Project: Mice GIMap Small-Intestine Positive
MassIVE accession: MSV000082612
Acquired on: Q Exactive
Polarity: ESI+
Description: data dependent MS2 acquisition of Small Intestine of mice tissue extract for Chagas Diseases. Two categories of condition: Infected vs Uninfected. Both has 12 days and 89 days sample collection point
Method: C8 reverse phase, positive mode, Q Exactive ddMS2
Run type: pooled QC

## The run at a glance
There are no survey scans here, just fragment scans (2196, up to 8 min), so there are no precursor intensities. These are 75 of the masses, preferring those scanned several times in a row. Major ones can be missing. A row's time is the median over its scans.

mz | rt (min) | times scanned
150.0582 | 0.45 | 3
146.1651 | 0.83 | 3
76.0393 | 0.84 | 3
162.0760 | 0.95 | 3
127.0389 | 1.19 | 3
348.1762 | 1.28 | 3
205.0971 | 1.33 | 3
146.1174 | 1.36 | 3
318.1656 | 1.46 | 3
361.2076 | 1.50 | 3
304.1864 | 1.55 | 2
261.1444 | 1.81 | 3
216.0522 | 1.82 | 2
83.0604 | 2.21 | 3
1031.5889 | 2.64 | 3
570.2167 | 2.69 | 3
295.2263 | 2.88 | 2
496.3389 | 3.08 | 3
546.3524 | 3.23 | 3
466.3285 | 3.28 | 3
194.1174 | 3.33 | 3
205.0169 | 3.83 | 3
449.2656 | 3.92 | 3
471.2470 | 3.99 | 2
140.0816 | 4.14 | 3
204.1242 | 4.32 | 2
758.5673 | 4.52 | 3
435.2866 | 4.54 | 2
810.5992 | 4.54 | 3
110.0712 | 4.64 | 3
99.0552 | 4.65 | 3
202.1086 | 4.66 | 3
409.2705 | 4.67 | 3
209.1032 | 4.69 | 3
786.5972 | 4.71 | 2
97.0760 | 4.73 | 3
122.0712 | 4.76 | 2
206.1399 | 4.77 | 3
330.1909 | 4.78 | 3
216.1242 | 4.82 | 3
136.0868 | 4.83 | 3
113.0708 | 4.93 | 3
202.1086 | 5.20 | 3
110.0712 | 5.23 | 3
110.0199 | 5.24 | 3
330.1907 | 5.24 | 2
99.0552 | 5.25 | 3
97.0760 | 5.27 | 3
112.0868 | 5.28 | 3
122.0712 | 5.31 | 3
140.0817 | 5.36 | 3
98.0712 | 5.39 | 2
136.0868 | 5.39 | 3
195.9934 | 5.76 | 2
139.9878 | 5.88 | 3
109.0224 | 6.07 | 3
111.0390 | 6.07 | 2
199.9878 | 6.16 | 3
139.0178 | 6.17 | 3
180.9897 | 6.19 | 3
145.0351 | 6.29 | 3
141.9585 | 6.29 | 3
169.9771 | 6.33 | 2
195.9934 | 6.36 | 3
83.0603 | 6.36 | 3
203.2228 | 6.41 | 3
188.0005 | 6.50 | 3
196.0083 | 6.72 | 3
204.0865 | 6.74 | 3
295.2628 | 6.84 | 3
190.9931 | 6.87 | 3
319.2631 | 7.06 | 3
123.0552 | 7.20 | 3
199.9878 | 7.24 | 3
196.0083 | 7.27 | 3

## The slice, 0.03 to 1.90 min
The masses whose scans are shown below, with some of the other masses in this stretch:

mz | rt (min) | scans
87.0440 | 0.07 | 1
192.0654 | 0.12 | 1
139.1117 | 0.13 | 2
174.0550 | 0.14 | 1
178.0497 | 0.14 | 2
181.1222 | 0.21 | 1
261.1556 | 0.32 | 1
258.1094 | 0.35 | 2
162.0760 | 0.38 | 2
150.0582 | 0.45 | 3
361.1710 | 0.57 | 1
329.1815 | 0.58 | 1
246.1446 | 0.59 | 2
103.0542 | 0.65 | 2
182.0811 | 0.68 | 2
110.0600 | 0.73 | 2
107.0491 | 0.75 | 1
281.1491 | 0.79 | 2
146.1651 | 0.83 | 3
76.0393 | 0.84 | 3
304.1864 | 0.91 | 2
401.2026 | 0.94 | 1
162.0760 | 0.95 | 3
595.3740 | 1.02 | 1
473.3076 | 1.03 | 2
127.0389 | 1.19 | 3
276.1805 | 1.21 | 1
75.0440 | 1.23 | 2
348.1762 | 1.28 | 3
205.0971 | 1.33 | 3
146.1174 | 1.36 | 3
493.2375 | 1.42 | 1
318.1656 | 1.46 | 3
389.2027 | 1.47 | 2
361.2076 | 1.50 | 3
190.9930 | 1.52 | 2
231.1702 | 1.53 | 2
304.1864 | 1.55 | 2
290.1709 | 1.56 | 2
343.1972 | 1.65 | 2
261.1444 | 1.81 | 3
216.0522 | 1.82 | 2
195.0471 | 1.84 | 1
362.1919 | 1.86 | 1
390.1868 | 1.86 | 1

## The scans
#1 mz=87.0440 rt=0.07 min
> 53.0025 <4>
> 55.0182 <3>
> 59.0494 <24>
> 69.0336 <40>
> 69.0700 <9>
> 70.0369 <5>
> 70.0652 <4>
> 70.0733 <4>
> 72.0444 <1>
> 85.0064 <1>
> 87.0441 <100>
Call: Ion C4H7O2+, likely [M+H]+ of C4H6O2; structure open.
Peaks:
- 53.0025 C3HO+
- 55.0182 C3H3O+ (CH4O lost)
- 59.0494 C3H7O+ (CO lost)
- 69.0336 C4H5O+ (H2O lost)
- 87.0441 precursor
Candidates for C4H6O2 [M+H]+, with the chance of each:
- gamma-Butyrolactone, O=C1CCCO1, p=12%
- Cyclopropane carboxylic acid, O=C(O)C1CC1, p=3%
- CC(=O)C(C)=O, p=3%
- none of these, p=82%

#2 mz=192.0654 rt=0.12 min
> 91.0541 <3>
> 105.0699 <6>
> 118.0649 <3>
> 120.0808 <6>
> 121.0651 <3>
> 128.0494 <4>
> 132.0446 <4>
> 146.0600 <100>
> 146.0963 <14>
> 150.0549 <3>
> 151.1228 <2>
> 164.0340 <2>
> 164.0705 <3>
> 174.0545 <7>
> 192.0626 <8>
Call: Ion C10H10NO3+, likely [M+H]+ of C10H9NO3; structure open.
Peaks:
- 105.0699 C8H9+ (C2HNO3 lost)
- 120.0808 C8H10N+ (C2O3 lost)
- 146.0600 C9H8NO+ (CH2O2 lost)
- 174.0545 C10H8NO2+ (H2O lost)
Candidates for C10H9NO3 [M+H]+, with the chance of each:
- (2-oxo-2,3-dihydro-1H-indol-3-yl)acetic acid, O=C(O)CC1C(O)=Nc2ccccc21, p=42%
- 5-hydroxyindole-3-acetic acid, O=C(O)Cc1c[nH]c2ccc(O)cc12, p=10%
- none of these, p=48%

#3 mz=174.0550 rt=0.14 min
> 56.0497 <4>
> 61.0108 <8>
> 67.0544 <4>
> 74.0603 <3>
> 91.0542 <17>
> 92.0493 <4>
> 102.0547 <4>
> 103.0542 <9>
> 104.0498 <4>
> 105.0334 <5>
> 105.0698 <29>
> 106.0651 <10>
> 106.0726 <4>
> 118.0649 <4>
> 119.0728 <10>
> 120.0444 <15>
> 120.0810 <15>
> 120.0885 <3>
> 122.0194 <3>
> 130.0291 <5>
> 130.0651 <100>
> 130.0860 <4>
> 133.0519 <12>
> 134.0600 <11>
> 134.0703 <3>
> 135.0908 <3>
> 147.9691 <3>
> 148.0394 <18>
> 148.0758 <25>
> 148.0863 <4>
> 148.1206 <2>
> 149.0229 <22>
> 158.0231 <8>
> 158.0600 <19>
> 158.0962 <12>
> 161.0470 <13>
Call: Ion formula C10H8NO2+; adduct and structure open.
Peaks:
- 91.0542 C7H7+ (C3HNO2 lost)
- 103.0542 C8H7+ (C2HNO2 lost)
- 105.0334 C7H5O+ (C3H3NO lost)
- 118.0649 C8H8N+ (C2O2 lost)
- 120.0444 C7H6NO+ (C3H2O lost)
- 130.0651 C9H8N+ (CO2 lost)
- 133.0519 C8H7NO+•
- 148.0394 C8H6NO2+ (C2H2 lost)
- 161.0470 C9H7NO2+•

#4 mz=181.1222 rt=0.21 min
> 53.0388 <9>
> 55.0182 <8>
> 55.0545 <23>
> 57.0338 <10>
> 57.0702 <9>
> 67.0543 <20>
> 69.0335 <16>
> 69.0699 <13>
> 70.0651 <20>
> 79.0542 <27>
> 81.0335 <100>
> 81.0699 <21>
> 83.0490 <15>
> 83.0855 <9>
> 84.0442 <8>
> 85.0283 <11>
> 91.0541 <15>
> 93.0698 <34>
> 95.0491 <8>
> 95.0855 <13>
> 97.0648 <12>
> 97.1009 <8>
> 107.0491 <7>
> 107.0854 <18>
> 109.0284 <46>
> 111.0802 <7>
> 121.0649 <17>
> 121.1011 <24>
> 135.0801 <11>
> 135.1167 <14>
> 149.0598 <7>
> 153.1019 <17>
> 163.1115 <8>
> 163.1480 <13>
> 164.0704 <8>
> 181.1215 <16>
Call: Precursor ion composition C11H17O2+; no structure assigned.
Peaks:
- 53.0388 C4H5+
- 55.0182 C3H3O+
- 55.0545 C4H7+
- 57.0338 C3H5O+
- 57.0702 C4H9+
- 67.0543 C5H7+
- 69.0335 C4H5O+
- 69.0699 C5H9+
- 79.0542 C6H7+
- 81.0335 C5H5O+
- 81.0699 C6H9+
- 83.0490 C5H7O+ (C6H10O lost)
- 83.0855 C6H11+ (C5H6O2 lost)
- 85.0283 C4H5O2+ (C7H12 lost)
- 91.0541 C7H7+ (C4H10O2 lost)
- 93.0698 C7H9+ (C4H8O2 lost)
- 95.0491 C6H7O+ (C5H10O lost)
- 95.0855 C7H11+ (C4H6O2 lost)
- 97.0648 C6H9O+ (C5H8O lost)
- 97.1009 C7H13+ (C4H4O2 lost)
- 107.0491 C7H7O+ (C4H10O lost)
- 107.0854 C8H11+ (C3H6O2 lost)
- 109.0284 C6H5O2+ (C5H12 lost)
- 111.0802 C7H11O+ (C4H6O lost)
- 121.0649 C8H9O+ (C3H8O lost)
- 121.1011 C9H13+ (C2H4O2 lost)
- 135.0801 C9H11O+ (C2H6O lost)
- 135.1167 C10H15+ (CH2O2 lost)
- 163.1115 C11H15O+ (H2O lost)
- 181.1215 precursor

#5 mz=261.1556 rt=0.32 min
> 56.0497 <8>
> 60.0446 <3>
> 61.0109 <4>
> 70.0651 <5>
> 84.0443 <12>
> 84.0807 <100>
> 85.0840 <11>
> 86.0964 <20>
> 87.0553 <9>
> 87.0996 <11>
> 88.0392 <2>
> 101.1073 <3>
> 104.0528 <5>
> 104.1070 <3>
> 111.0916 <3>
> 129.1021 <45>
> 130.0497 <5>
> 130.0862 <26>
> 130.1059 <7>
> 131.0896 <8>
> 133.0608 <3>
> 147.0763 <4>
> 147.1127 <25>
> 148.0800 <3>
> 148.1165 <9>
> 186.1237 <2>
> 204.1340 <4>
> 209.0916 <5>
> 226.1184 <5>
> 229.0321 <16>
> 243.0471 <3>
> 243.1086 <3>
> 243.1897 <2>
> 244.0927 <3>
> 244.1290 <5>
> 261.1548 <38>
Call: Ion C10H21N4O4+, likely [M+H]+ of C10H20N4O4; structure open. Likely class: Carboxylic acids and derivatives.
Peaks:
- 56.0497 C3H6N+
- 70.0651 C4H8N+
- 84.0443 C4H6NO+
- 84.0807 C5H10N+
- 86.0964 C5H12N+
- 87.0553 C3H7N2O+
- 129.1021 C6H13N2O+
- 130.0497 C5H8NO3+
- 130.0862 C6H12NO2+
- 147.0763 C5H11N2O3+
- 147.1127 C6H15N2O2+
- 226.1184 C10H16N3O3+ (H2O + NH3 lost)
- 244.1290 C10H18N3O4+ (NH3 lost)
- 261.1548 precursor
Candidates for C10H20N4O4 [M+H]+, with the chance of each:
- Asparaginyl-Lysine, NCCCCC(NC(=O)C(N)CC(N)=O)C(=O)O, p=26%
- glycylglycyllysine, NCCCCC(NC(=O)CNC(=O)CN)C(=O)O, p=4%
- none of these, p=70%

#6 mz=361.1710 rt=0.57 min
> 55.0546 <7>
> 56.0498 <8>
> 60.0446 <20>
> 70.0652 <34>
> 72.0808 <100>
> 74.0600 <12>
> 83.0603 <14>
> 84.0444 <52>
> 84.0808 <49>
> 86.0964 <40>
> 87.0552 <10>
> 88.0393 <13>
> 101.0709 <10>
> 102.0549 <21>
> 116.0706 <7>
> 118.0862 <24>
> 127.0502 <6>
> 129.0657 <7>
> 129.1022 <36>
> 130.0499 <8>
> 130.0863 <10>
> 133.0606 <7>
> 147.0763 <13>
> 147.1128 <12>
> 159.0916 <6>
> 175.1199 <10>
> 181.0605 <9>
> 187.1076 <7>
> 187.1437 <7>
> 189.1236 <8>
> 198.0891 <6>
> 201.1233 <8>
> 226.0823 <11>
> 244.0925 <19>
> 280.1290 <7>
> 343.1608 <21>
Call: Ion C14H25N4O7+, likely [M+H]+ of C14H24N4O7; structure open.
Peaks:
- 55.0546 C4H7+
- 56.0498 C3H6N+
- 60.0446 C2H6NO+
- 70.0652 C4H8N+
- 72.0808 C4H10N+
- 74.0600 C3H8NO+
- 83.0603 C4H7N2+
- 84.0444 C4H6NO+
- 84.0808 C5H10N+
- 86.0964 C5H12N+
- 87.0552 C3H7N2O+
- 88.0393 C3H6NO2+
- 101.0709 C4H9N2O+
- 102.0549 C4H8NO2+
- 116.0706 C5H10NO2+
- 118.0862 C5H12NO2+
- 127.0502 C5H7N2O2+
- 129.0657 C5H9N2O2+
- 129.1022 C6H13N2O+
- 130.0499 C5H8NO3+
- 130.0863 C6H12NO2+
- 133.0606 C4H9N2O3+
- 147.0763 C5H11N2O3+
- 147.1128 C6H15N2O2+
- 159.0916 C10H11N2+
- 181.0605 C8H9N2O3+
- 187.1076 C8H15N2O3+
- 187.1437 C9H19N2O2+
- 189.1236 C8H17N2O3+
- 201.1233 C9H17N2O3+
- 226.0823 C9H12N3O4+
- 244.0925 C9H14N3O5+
- 280.1290 C13H18N3O4+
- 343.1608 C14H23N4O6+ (H2O lost)

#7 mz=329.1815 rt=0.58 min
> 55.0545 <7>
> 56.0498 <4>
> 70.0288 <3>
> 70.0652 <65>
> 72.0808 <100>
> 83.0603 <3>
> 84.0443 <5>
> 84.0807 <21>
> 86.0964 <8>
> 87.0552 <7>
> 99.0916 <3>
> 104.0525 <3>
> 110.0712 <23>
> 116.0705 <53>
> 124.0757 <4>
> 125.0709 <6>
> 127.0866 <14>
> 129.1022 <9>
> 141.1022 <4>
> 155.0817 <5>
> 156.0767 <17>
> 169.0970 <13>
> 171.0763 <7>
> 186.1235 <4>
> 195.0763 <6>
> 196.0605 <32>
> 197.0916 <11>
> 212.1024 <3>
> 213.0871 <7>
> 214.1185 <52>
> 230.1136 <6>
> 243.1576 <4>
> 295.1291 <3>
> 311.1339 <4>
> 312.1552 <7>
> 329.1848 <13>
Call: Ion formula C14H25N4O5+; adduct and structure open.
Peaks:
- 55.0545 C4H7+
- 70.0652 C4H8N+
- 72.0808 C4H10N+
- 84.0443 C4H6NO+
- 84.0807 C5H10N+
- 86.0964 C5H12N+
- 87.0552 C3H7N2O+
- 110.0712 C5H8N3+
- 116.0705 C5H10NO2+
- 124.0757 C7H10NO+
- 125.0709 C6H9N2O+
- 127.0866 C6H11N2O+
- 129.1022 C6H13N2O+
- 155.0817 C7H11N2O2+
- 156.0767 C6H10N3O2+
- 169.0970 C8H13N2O2+
- 171.0763 C7H11N2O3+
- 186.1235 C8H16N3O2+
- 195.0763 C9H11N2O3+
- 196.0605 C9H10NO4+
- 197.0916 C9H13N2O3+
- 213.0871 C9H13N2O4+
- 214.1185 C9H16N3O3+
- 230.1136 C9H16N3O4+ (C5H9NO lost)
- 312.1552 C14H22N3O5+ (NH3 lost)
- 329.1848 precursor

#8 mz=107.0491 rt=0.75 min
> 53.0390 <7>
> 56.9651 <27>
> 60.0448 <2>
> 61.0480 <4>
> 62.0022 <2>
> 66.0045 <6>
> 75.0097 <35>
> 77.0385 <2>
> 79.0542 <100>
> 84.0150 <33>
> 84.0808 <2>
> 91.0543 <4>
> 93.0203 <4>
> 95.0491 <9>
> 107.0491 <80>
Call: Ion formula C7H7O+; adduct and structure open.
Peaks:
- 53.0390 C4H5+ (C3H2O lost)
- 79.0542 C6H7+ (CO lost)

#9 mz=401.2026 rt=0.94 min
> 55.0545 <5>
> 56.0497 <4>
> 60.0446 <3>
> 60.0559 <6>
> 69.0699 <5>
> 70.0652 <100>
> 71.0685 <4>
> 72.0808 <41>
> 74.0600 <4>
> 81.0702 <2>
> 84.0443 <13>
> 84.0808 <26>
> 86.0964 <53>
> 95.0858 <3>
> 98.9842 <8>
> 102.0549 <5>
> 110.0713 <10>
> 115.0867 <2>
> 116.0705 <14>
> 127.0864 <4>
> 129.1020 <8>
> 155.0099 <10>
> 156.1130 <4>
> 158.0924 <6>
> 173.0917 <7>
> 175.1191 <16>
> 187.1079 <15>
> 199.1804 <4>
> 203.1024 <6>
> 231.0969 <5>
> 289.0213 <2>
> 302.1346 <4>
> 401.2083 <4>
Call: Best ion formula, uncertain: C17H29N4O7+. Another ion of the same compound would help confirm this.
Peaks:
- 55.0545 C4H7+
- 69.0699 C5H9+
- 70.0652 C4H8N+
- 72.0808 C4H10N+
- 74.0600 C3H8NO+
- 84.0443 C4H6NO+
- 84.0808 C5H10N+
- 86.0964 C5H12N+
- 102.0549 C4H8NO2+
- 110.0713 C5H8N3+
- 116.0705 C5H10NO2+
- 129.1020 C6H13N2O+
- 156.1130 C7H14N3O+
- 158.0924 C6H12N3O2+
- 173.0917 C7H13N2O3+
- 175.1191 C6H15N4O2+
- 187.1079 C8H15N2O3+
- 199.1804 C11H23N2O+
- 203.1024 C8H15N2O4+
- 231.0969 C9H15N2O5+

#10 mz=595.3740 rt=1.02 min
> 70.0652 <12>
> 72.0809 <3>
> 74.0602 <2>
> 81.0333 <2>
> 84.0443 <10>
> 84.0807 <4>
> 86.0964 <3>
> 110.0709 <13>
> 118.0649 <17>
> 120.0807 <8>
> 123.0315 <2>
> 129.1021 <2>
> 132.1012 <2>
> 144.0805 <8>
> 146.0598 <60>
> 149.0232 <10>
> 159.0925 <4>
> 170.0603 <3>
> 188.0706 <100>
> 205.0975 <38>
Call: Ion formula C35H51N2O6+; adduct and structure open.
Peaks:
- 70.0652 C4H8N+
- 84.0443 C4H6NO+
- 84.0807 C5H10N+
- 118.0649 C8H8N+
- 120.0807 C8H10N+
- 144.0805 C10H10N+
- 146.0598 C9H8NO+
- 149.0232 C8H5O3+
- 159.0925 C10H11N2+
- 188.0706 C11H10NO2+
- 205.0975 C11H13N2O2+

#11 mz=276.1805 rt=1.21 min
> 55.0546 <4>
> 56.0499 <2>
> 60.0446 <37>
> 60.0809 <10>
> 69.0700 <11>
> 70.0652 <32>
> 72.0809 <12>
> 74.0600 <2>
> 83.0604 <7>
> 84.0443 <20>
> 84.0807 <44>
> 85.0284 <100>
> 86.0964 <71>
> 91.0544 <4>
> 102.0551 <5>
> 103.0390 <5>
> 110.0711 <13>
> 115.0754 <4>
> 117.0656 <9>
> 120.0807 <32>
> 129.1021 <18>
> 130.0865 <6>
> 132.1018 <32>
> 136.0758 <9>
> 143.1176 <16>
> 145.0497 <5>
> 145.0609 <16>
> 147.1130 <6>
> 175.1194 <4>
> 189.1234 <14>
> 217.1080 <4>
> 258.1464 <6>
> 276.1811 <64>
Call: A weak lead: CAR 6:0;O, C13H25NO5, [M+H]+.
Peaks:
- 55.0546 C4H7+
- 60.0446 C2H6NO+
- 60.0809 C3H10N+
- 69.0700 C5H9+
- 70.0652 C4H8N+
- 72.0809 C4H10N+
- 84.0443 C4H6NO+
- 84.0807 C5H10N+
- 85.0284 C4H5O2+
- 86.0964 C5H12N+
- 91.0544 C7H7+
- 102.0551 C4H8NO2+
- 103.0390 C4H7O3+
- 115.0754 C6H11O2+
- 120.0807 C8H10N+
- 130.0865 C6H12NO2+
- 132.1018 C6H14NO2+
- 136.0758 C8H10NO+
- 145.0497 C6H9O4+
- 276.1811 precursor

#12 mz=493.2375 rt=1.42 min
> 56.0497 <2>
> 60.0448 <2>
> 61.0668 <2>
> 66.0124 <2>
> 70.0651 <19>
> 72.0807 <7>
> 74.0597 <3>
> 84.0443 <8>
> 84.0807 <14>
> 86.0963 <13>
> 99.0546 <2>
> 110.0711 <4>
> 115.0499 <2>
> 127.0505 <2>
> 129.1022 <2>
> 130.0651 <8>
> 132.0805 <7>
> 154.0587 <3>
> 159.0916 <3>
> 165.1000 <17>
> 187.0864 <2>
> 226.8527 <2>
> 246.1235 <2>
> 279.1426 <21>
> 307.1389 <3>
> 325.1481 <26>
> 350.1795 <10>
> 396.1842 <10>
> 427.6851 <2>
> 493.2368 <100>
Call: Ion C20H34N6NaO7+, likely [M+Na]+ of C20H34N6O7; structure open.
Peaks:
- 56.0497 C3H6N+
- 60.0448 C2H6NO+
- 70.0651 C4H8N+
- 72.0807 C4H10N+
- 74.0597 C3H8NO+
- 84.0443 C4H6NO+
- 84.0807 C5H10N+
- 86.0963 C5H12N+
- 99.0546 C4H7N2O+
- 110.0711 C5H8N3+
- 115.0499 C4H7N2O2+
- 127.0505 C5H7N2O2+
- 129.1022 C6H13N2O+
- 130.0651 C9H8N+
- 132.0805 C9H10N+
- 154.0587 C4H9N3NaO2+
- 159.0916 C10H11N2+
- 165.1000 C7H14N2NaO+
- 187.0864 C11H11N2O+
- 246.1235 C13H16N3O2+
- 325.1481 C12H22N4NaO5+
- 350.1795 C14H25N5NaO4+
- 396.1842 C15H27N5NaO6+ (C5H7NO lost)
- 493.2368 precursor

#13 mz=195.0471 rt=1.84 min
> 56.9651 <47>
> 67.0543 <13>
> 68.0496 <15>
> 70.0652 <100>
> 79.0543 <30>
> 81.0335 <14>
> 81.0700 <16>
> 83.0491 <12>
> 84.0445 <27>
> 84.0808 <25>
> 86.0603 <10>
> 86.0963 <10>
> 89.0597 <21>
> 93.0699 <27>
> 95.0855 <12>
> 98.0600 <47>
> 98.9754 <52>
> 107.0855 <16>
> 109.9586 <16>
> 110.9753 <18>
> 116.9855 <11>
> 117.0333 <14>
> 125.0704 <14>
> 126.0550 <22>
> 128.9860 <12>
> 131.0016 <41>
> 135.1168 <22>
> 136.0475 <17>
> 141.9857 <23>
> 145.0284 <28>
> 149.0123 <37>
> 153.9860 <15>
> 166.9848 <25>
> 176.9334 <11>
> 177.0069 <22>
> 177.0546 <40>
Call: Low-mass fragments fit 107.0855 C8H11+, 93.0699 C7H9+, 83.0491 C5H7O+, 81.0700 C6H9+, 81.0335 C5H5O+, 79.0543 C6H7+, 67.0543 C5H7+.

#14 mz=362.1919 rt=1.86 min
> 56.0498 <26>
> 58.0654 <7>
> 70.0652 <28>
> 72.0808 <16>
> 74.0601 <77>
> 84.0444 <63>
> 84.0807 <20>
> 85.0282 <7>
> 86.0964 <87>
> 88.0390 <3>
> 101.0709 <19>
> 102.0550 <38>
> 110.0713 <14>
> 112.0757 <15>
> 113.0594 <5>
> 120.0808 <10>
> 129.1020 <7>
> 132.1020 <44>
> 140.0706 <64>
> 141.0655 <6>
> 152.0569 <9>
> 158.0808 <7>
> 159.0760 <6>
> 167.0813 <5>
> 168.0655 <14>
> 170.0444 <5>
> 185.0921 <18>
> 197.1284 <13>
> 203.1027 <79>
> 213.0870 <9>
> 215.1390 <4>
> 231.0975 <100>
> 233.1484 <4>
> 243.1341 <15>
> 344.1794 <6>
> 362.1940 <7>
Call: Ion C15H28N3O7+, likely [M+H]+ of C15H27N3O7; structure open. Likely class: Polypeptides.
Peaks:
- 56.0498 C3H6N+
- 58.0654 C3H8N+
- 70.0652 C4H8N+
- 72.0808 C4H10N+
- 74.0601 C3H8NO+
- 84.0444 C4H6NO+
- 84.0807 C5H10N+
- 85.0282 C4H5O2+
- 86.0964 C5H12N+
- 101.0709 C4H9N2O+
- 102.0550 C4H8NO2+
- 110.0713 C5H8N3+
- 112.0757 C6H10NO+
- 113.0594 C6H9O2+
- 120.0808 C8H10N+
- 129.1020 C6H13N2O+
- 132.1020 C6H14NO2+
- 140.0706 C7H10NO2+
- 141.0655 C6H9N2O2+
- 158.0808 C7H12NO3+
- 159.0760 C6H11N2O3+
- 167.0813 C8H11N2O2+
- 168.0655 C8H10NO3+
- 170.0444 C7H8NO4+
- 185.0921 C8H13N2O3+
- 197.1284 C10H17N2O2+
- 203.1027 C8H15N2O4+
- 213.0870 C9H13N2O4+
- 215.1390 C10H19N2O3+
- 231.0975 C9H15N2O5+
- 243.1341 C11H19N2O4+
- 362.1940 precursor
Candidates for C15H27N3O7 [M+H]+, with the chance of each:
- Thr-Glu-Leu, CC(C)CC(NC(=O)C(CCC(=O)O)NC(=O)C(N)C(C)O)C(=O)O, p=25%
- Thr-Glu-Ile, CCC(C)C(NC(=O)C(CCC(=O)O)NC(=O)C(N)C(C)O)C(=O)O, p=9%
- none of these, p=66%

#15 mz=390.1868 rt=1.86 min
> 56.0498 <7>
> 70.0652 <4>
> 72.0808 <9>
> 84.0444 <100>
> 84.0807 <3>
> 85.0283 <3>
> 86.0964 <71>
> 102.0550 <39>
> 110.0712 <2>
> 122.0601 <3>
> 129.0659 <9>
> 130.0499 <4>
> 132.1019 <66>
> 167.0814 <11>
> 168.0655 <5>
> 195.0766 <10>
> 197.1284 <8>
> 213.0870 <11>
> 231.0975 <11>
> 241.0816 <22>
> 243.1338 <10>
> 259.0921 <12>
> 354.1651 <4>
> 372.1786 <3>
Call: Tentatively Glu-Glu-Leu, CC(C)CC(NC(=O)C(CCC(=O)O)NC(=O)C(N)CCC(=O)O)C(=O)O or a related isomer (C16H27N3O8, [M+H]+). Likely class: Polypeptides.
Peaks:
- 56.0498 C3H6N+
- 72.0808 C4H10N+
- 84.0444 C4H6NO+
- 86.0964 C5H12N+
- 102.0550 C4H8NO2+
- 129.0659 C5H9N2O2+
- 132.1019 C6H14NO2+
- 167.0814 C8H11N2O2+
- 168.0655 C8H10NO3+
- 195.0766 C9H11N2O3+
- 197.1284 C10H17N2O2+
- 213.0870 C9H13N2O4+
- 231.0975 C9H15N2O5+
- 241.0816 C10H13N2O5+
- 243.1338 C11H19N2O4+
- 259.0921 C10H15N2O6+
Candidates for C16H27N3O8 [M+H]+, with the chance of each:
- Glu-Glu-Leu, CC(C)CC(NC(=O)C(CCC(=O)O)NC(=O)C(N)CCC(=O)O)C(=O)O, p=30%
- Glu-Glu-Ile, CCC(C)C(NC(=O)C(CCC(=O)O)NC(=O)C(N)CCC(=O)O)C(=O)O, p=5%
- none of these, p=65%

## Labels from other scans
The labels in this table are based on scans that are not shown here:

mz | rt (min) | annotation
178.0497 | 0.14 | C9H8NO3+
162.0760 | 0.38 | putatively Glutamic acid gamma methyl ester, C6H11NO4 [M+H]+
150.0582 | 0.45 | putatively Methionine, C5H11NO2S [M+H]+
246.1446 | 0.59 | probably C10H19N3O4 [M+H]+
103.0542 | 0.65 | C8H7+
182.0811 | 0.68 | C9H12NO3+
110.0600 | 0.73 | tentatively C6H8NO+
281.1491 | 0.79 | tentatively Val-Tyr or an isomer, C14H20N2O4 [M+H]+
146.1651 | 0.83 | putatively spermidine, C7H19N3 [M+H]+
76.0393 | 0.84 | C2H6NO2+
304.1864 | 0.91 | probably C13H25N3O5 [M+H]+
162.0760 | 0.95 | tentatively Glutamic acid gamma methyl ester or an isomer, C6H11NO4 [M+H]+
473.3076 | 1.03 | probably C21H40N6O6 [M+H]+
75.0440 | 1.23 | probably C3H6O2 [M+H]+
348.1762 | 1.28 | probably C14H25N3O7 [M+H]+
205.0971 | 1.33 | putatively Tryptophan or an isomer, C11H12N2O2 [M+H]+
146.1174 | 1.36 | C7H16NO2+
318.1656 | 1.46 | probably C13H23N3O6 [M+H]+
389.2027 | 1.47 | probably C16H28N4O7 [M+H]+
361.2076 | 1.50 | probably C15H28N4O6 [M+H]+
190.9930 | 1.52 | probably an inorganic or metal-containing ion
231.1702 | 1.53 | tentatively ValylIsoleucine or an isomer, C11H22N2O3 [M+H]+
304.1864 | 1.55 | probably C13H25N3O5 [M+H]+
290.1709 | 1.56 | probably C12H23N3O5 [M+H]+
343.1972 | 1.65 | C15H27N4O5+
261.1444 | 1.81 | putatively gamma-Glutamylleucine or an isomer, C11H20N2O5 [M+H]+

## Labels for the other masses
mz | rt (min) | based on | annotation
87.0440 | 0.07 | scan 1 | probably C4H6O2 [M+H]+
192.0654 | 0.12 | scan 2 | probably C10H9NO3 [M+H]+
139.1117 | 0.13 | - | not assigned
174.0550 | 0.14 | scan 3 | C10H8NO2+
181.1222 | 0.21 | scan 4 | C11H17O2+
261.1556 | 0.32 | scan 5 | probably C10H20N4O4 [M+H]+
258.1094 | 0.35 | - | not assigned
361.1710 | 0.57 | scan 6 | probably C14H24N4O7 [M+H]+
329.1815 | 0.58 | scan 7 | C14H25N4O5+
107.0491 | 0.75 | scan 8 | C7H7O+
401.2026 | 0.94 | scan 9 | tentatively C17H29N4O7+
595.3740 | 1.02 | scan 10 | C35H51N2O6+
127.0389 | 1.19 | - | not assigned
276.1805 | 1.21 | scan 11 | tentatively CAR 6:0;O, C13H25NO5 [M+H]+
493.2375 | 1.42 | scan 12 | probably C20H34N6O7 [M+Na]+
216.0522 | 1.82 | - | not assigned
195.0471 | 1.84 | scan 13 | not assigned
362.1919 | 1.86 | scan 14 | probably C15H27N3O7 [M+H]+
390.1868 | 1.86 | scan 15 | tentatively Glu-Glu-Leu or an isomer, C16H27N3O8 [M+H]+